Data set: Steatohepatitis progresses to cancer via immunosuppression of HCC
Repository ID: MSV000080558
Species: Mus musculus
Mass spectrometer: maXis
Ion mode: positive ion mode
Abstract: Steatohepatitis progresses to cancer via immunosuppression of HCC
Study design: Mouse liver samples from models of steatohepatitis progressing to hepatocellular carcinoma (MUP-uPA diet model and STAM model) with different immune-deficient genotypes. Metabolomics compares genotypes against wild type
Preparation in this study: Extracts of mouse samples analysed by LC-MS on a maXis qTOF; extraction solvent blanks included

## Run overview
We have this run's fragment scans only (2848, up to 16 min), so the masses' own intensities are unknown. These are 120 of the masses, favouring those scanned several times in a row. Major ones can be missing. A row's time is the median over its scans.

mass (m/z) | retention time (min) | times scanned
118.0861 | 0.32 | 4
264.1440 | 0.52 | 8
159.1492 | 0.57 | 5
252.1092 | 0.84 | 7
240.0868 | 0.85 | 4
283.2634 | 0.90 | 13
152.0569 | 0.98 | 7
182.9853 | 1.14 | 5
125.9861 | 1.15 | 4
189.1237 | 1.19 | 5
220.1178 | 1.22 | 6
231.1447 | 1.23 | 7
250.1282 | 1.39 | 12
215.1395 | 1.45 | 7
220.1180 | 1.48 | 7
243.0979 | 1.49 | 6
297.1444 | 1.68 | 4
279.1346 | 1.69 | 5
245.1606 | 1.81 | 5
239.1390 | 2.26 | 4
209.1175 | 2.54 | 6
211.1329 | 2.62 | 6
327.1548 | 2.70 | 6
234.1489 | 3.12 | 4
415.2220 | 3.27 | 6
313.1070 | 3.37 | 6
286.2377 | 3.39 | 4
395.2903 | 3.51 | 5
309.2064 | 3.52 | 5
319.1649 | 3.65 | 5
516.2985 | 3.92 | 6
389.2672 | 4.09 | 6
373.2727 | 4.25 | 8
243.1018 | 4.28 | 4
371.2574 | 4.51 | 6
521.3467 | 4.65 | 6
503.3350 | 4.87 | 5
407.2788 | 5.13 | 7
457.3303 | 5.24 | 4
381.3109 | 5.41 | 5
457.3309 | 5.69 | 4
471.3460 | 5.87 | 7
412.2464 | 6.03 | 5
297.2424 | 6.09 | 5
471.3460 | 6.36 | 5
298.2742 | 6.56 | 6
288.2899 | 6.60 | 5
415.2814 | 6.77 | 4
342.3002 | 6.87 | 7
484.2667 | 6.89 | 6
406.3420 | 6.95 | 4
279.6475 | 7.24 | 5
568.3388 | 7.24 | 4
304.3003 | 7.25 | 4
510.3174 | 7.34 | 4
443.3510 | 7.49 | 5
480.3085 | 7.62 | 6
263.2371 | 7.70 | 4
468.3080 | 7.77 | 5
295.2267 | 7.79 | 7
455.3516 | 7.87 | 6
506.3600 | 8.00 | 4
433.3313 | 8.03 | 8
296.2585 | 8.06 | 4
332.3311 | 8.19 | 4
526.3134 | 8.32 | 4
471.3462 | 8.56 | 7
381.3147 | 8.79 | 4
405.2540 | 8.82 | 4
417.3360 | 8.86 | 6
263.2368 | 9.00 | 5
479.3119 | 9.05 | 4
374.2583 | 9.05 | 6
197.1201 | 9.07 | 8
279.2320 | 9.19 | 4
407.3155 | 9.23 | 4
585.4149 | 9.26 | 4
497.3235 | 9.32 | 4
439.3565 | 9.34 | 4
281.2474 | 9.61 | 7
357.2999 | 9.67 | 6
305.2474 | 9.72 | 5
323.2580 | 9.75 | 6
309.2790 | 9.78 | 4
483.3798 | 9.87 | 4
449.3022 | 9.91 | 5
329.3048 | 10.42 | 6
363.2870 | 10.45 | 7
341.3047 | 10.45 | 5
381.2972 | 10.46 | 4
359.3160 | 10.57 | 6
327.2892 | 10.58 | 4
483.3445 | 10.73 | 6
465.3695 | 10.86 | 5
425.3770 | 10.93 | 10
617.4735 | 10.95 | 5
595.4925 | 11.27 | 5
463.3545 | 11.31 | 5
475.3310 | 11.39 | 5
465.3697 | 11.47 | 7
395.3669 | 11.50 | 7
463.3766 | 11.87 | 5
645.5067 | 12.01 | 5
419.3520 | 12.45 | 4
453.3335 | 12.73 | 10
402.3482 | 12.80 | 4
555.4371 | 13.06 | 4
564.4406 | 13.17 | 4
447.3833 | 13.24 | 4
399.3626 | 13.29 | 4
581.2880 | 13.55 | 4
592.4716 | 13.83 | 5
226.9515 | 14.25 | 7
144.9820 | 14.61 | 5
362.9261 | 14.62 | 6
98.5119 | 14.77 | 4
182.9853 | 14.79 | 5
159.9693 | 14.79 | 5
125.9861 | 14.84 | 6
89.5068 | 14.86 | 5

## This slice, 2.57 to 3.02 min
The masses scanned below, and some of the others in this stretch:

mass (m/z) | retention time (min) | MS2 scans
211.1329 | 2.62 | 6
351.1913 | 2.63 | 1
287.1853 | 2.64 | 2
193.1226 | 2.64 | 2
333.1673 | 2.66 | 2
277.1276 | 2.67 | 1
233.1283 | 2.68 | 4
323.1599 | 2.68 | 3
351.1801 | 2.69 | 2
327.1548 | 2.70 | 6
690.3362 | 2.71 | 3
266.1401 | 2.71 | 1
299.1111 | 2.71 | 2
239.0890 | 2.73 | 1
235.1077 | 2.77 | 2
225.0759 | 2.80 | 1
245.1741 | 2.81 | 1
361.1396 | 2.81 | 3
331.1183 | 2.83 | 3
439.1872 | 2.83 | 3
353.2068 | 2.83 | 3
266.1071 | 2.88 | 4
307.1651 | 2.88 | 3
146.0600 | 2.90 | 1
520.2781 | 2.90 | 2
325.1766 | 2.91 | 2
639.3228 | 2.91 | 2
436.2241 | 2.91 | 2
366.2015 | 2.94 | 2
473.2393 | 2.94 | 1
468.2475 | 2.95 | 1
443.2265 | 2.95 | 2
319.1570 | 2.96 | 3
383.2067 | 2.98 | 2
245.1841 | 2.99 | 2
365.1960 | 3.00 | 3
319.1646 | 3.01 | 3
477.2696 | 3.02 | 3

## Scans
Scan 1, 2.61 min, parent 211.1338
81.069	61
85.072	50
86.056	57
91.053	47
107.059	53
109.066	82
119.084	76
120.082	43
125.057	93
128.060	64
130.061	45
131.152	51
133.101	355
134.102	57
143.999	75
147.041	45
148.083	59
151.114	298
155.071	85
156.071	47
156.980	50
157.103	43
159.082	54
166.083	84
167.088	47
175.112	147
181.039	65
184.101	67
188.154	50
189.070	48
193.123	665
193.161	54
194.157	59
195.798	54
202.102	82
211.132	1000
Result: Ion formula C12H19O3+; adduct and structure open. (p = 0.97).
Chance of each structure for C12H18O3 [M+H]+:
  Jasmonic acid, CCC=CCC1C(=O)CCC1CC(=O)O: 25%
  Botryosphaerinone, CCC=CCC1CC(=O)CC1CC(=O)O: 5%
  not listed: 70%
Peak assignments:
  109.066 = C7H9O+ loss of C5H10O2
  133.101 = C10H13+ loss of C2H6O3
  155.071 = C8H11O3+ loss of C4H8
  175.112 = C12H15O+ loss of 2 H2O
  193.123 = C12H17O2+ loss of H2O
  211.132 = C12H19O3+ (precursor)

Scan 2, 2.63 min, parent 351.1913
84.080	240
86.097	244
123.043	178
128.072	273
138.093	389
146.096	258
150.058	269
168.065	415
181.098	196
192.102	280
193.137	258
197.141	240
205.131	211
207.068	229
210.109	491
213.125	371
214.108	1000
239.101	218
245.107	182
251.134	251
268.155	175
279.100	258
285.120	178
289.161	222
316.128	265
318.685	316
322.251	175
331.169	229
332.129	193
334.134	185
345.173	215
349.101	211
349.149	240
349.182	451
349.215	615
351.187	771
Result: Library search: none. No confident formula. Small ions: 146.096 C10H12N+, 86.097 C5H12N+. Often a marker: 86.097 (leucine or isoleucine immonium); isomers are possible.

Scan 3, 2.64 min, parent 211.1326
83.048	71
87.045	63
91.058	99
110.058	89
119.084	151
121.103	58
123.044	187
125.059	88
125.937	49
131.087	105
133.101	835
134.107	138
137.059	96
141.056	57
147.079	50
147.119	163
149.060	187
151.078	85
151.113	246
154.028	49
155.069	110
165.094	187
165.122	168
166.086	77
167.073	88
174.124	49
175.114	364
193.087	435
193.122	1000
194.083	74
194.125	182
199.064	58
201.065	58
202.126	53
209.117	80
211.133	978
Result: Ion formula C12H19O3+; adduct and structure open. (p = 1.00).
Chance of each structure for C12H18O3 [M+H]+:
  Jasmonic acid, CCC=CCC1C(=O)CCC1CC(=O)O: 25%
  Botryosphaerinone, CCC=CCC1CC(=O)CC1CC(=O)O: 4%
  not listed: 71%
Peak assignments:
  83.048 = C5H7O+ loss of C7H12O2
  123.044 = C7H7O2+ loss of C5H12O
  125.059 = C7H9O2+ loss of C5H10O
  133.101 = C10H13+ loss of C2H6O3
  137.059 = C8H9O2+ loss of C4H10O
  149.060 = C9H9O2+
  155.069 = C8H11O3+ loss of C4H8
  193.122 = C12H17O2+ loss of H2O
  211.133 = C12H19O3+ (precursor)

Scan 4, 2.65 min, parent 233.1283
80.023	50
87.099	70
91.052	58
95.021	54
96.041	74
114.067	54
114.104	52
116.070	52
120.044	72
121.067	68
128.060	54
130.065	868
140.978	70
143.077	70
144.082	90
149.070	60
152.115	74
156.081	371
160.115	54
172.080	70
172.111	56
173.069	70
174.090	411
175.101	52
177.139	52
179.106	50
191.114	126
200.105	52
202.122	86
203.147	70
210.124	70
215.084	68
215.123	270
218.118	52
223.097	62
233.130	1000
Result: Ion formula C13H17N2O2+; adduct and structure open. (p = 0.98).
Chance of each structure for C13H16N2O2 [M+H]+:
  N-acetyl-l-tryptophanol, CC(=O)NC(CO)Cc1c[nH]c2ccccc12: 20%
  not listed: 80%
Peak assignments:
  116.070 = C5H10NO2+ loss of C8H7N
  120.044 = C7H6NO+ loss of C6H11NO
  130.065 = C9H8N+ loss of C4H9NO2
  149.070 = C8H9N2O+ loss of C5H8O
  156.081 = C11H10N+ loss of C2H7NO2
  172.111 = C12H14N+ loss of CH3NO2
  174.090 = C11H12NO+ loss of C2H5NO
  177.139 = C11H17N2+ loss of C2O2
  179.106 = C11H15O2+ loss of C2H2N2
  233.130 = C13H17N2O2+ (precursor)

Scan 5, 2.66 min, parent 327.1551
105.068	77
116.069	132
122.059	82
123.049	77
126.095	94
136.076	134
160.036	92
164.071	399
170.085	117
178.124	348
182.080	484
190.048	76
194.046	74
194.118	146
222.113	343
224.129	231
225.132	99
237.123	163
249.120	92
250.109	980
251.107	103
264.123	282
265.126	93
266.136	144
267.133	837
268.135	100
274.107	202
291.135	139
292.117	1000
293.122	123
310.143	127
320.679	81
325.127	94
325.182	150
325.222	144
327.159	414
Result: Ion formula C15H23N2O6+; adduct and structure open. (p = 0.99).
Peak assignments:
  122.059 = C7H8NO+
  136.076 = C8H10NO+ loss of C7H13NO5
  164.071 = C9H10NO2+ loss of C6H13NO4
  170.085 = C11H10N2+•
  182.080 = C9H12NO3+ loss of C6H11NO3
  194.118 = C11H16NO2+ loss of C4H7NO4
  222.113 = C12H16NO3+ loss of C3H7NO3
  237.123 = C12H17N2O3+ loss of C3H6O3
  264.123 = C14H18NO4+ loss of CH5NO2
  267.133 = C13H19N2O4+ loss of C2H4O2
  274.107 = C15H16NO4+ loss of 2 H2O + NH3
  291.135 = C15H19N2O4+ loss of 2 H2O
  292.117 = C15H18NO5+ loss of H2O + NH3
  327.159 = C15H23N2O6+ (precursor)

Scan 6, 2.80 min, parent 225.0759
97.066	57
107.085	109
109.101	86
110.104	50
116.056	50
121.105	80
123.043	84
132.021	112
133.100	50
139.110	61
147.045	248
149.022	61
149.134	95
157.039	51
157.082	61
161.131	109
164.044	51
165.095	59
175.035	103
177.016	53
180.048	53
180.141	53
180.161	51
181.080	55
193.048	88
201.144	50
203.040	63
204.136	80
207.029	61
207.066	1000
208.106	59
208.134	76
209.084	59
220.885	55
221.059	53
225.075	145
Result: Ion formula C11H13O5+; adduct and structure open. (p = 0.98).
Peak assignments:
  97.066 = C6H9O+ loss of C5H4O4
  107.085 = C8H11+ loss of C3H2O5
  109.101 = C8H13+ loss of C3O5
  207.066 = C11H11O4+ loss of H2O
  225.075 = C11H13O5+ (precursor)

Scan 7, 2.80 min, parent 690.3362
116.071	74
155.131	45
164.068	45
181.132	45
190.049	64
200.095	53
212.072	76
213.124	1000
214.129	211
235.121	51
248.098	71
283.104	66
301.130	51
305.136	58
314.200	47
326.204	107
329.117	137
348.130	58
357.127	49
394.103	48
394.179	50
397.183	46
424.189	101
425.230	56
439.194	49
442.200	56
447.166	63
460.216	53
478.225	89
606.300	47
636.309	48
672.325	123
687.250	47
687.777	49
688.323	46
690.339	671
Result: Best formula C37H42F3N7O3 as [M+H]+; not identified further.
Peak assignments:
  116.071 = C5H10NO2+
  212.072 = C10H11FNO3+
  213.124 = C10H17N2O3+
  248.098 = C13H12F2N3+
  283.104 = C17H13F2N2+
  301.130 = C15H17N4O3+
  314.200 = C11H26F2N5O3+
  672.325 = C37H41F3N7O2+ loss of H2O
  690.339 = C37H43F3N7O3+ (precursor)

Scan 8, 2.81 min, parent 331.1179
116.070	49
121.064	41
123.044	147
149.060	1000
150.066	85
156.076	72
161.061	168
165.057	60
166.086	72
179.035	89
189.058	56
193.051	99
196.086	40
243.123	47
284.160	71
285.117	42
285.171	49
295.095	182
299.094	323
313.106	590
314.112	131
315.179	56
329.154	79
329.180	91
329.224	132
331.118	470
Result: Ion C18H19O6+, likely [M+H]+ of C18H18O6; structure open. (p = 0.91).
Peak assignments:
  121.064 = C8H9O+
  123.044 = C7H7O2+
  149.060 = C9H9O2+ loss of C9H10O4
  313.106 = C18H17O5+ loss of H2O
  331.118 = C18H19O6+ (precursor)

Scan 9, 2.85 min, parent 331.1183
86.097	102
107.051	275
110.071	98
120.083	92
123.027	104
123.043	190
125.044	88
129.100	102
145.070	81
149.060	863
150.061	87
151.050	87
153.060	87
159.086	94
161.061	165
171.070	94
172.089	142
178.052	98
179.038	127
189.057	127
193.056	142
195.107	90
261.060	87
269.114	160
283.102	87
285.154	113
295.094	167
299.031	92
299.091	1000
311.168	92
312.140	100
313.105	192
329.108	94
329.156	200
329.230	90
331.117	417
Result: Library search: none. No confident formula. Precursor loses CH4O to 299.091. Small ions: 110.071 C5H8N3+, 86.097 C5H12N+.

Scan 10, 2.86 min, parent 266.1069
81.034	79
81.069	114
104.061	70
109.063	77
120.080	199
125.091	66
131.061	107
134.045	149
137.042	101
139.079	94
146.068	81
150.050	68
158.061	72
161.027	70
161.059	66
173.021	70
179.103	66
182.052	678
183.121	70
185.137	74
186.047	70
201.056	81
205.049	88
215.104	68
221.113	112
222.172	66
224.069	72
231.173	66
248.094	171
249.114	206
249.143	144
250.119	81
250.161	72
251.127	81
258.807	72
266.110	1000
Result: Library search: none. No confident formula. Small ions: 131.061 C8H7N2+, 81.034 C5H5O+.

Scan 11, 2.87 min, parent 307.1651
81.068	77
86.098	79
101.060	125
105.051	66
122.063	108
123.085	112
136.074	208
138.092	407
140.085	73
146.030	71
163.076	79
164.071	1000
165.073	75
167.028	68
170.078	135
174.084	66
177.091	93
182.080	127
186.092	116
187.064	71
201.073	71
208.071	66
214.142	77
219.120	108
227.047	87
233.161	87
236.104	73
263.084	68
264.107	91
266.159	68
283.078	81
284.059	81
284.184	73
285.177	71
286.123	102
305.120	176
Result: Ion C16H23N2O4+, likely [M+H]+ of C16H22N2O4; structure open. (p = 0.71).
Peak assignments:
  101.060 = C5H9O2+
  163.076 = C10H11O2+ loss of C6H12N2O2
  164.071 = C9H10NO2+ loss of C7H13NO2
  177.091 = C11H13O2+ loss of C5H10N2O2
  186.092 = C12H12NO+ loss of C4H11NO3

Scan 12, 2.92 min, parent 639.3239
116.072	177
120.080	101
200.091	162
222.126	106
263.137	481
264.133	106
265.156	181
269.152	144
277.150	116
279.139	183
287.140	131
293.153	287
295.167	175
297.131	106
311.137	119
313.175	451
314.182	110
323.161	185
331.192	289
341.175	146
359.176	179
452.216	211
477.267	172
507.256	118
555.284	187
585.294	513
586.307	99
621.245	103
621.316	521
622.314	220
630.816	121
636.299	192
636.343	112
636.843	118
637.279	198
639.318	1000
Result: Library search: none. Formula candidates: C36H45F2N2O6+ 0.90. If right, neutral C36H44F2N2O6, [M+H]+. Assuming C36H45F2N2O6+: peaks explained: 621.316 C36H43F2N2O5+, 585.294 C36H39F2N2O3+, 297.131 C16H19F2O3+, 295.167 C12H24FN2O5+, 277.150 C16H19F2N2+, 269.152 C18H21O2+, 265.156 C11H22FN2O4+, 200.091 C9H14NO4+, 120.080 C8H10N+. Precursor loses 3 H2O to 585.294.

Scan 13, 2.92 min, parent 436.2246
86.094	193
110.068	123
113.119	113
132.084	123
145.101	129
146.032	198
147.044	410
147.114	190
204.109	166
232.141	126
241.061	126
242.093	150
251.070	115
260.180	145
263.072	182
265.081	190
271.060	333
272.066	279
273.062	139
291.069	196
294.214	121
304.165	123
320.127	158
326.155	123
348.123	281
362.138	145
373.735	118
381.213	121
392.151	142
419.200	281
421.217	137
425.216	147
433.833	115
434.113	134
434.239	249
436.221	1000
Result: Tentative composition C25H30N3O4+. A better scan would help confirm this.

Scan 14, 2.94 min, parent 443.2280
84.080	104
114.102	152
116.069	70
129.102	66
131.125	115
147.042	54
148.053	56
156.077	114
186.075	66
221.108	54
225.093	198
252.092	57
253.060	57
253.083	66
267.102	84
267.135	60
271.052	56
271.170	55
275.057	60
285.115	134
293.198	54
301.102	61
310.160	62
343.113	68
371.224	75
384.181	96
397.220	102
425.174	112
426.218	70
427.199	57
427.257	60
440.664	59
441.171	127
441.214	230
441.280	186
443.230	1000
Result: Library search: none. No confident formula. Small ions: 156.077 C6H10N3O2+, 114.102 C5H12N3+.

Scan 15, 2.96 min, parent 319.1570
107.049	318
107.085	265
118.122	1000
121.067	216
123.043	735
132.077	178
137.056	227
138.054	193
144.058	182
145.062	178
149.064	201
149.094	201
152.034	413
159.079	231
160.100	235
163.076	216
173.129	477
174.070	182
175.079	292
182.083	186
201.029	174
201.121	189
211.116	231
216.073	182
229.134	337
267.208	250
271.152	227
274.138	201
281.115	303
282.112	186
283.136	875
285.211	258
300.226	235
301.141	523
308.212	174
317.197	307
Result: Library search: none. No confident formula. Precursor loses 2 H2O to 283.136. Small ions: 118.122 C6H16NO+, 107.085 C8H11+, 107.049 C7H7O+.

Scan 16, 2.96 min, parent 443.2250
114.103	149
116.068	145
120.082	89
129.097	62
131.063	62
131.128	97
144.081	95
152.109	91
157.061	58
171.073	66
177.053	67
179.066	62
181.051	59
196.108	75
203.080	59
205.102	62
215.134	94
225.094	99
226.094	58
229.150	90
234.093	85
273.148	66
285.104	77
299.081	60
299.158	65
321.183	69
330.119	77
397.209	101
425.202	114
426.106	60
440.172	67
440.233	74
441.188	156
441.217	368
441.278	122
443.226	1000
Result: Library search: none. No confident formula. Small ions: 144.081 C10H10N+, 114.103 C5H12N3+.

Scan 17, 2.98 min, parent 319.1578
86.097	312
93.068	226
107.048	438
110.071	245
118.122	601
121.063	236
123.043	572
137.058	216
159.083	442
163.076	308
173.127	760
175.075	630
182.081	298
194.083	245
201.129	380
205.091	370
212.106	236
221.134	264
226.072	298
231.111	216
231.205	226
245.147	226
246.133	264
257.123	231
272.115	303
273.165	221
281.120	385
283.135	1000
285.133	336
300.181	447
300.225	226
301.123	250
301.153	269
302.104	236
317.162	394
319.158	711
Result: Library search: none. No confident formula. Small ions: 118.122 C6H16NO+, 110.071 C5H8N3+, 86.097 C5H12N+. Often a marker: 110.071 (histidine immonium), 86.097 (leucine or isoleucine immonium); isomers are possible.

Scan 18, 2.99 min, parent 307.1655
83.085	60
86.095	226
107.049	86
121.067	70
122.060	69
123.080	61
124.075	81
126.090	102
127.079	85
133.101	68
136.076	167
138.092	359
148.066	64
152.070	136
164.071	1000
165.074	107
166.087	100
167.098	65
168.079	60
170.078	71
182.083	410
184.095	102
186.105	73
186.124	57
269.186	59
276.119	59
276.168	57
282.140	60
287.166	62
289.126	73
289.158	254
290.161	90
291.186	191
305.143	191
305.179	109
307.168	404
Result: Ion C16H23N2O4+, likely [M+H]+ of C16H22N2O4; structure open. A better scan would help confirm this. (p = 0.77).
Peak assignments:
  83.085 = C6H11+
  107.049 = C7H7O+
  122.060 = C7H8NO+ loss of C9H15NO3
  123.080 = C8H11O+ loss of C8H12N2O3
  124.075 = C7H10NO+ loss of C9H13NO3
  126.090 = C7H12NO+ loss of C9H11NO3
  133.101 = C10H13+ loss of C6H10N2O4
  136.076 = C8H10NO+ loss of C8H13NO3
  138.092 = C8H12NO+ loss of C8H11NO3
  152.070 = C8H10NO2+ loss of C8H13NO2
  164.071 = C9H10NO2+ loss of C7H13NO2
  166.087 = C9H12NO2+ loss of C7H11NO2
  307.168 = C16H23N2O4+ (precursor)

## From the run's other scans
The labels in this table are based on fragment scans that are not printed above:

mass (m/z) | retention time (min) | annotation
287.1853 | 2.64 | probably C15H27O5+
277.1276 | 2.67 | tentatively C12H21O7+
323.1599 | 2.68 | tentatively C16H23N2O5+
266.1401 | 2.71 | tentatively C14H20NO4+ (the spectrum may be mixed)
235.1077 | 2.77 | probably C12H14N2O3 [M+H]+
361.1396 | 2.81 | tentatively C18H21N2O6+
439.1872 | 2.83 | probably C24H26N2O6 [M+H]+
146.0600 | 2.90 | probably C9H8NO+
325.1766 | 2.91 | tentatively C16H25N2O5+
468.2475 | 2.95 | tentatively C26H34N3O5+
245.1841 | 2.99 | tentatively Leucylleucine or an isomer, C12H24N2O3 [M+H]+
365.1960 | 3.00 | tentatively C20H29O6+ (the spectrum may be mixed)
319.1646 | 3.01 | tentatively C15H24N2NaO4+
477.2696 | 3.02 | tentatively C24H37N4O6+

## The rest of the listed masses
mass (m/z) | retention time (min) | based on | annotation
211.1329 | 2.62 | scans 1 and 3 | C12H19O3+
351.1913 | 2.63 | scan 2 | not assigned
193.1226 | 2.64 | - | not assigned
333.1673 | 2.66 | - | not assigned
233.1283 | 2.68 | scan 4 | C13H17N2O2+
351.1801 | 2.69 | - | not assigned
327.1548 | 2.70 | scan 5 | C15H23N2O6+
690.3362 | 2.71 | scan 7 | probably C37H42F3N7O3 [M+H]+
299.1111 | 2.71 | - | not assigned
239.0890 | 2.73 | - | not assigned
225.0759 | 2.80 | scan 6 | C11H13O5+
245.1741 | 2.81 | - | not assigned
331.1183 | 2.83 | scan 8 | probably C18H18O6 [M+H]+
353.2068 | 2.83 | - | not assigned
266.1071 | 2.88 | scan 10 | not assigned
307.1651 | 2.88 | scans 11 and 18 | probably C16H22N2O4 [M+H]+
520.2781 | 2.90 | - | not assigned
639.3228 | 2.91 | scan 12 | not assigned
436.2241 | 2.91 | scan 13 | tentatively C25H30N3O4+
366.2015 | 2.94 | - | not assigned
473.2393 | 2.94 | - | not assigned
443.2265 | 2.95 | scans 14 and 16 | not assigned
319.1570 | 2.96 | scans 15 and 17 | not assigned
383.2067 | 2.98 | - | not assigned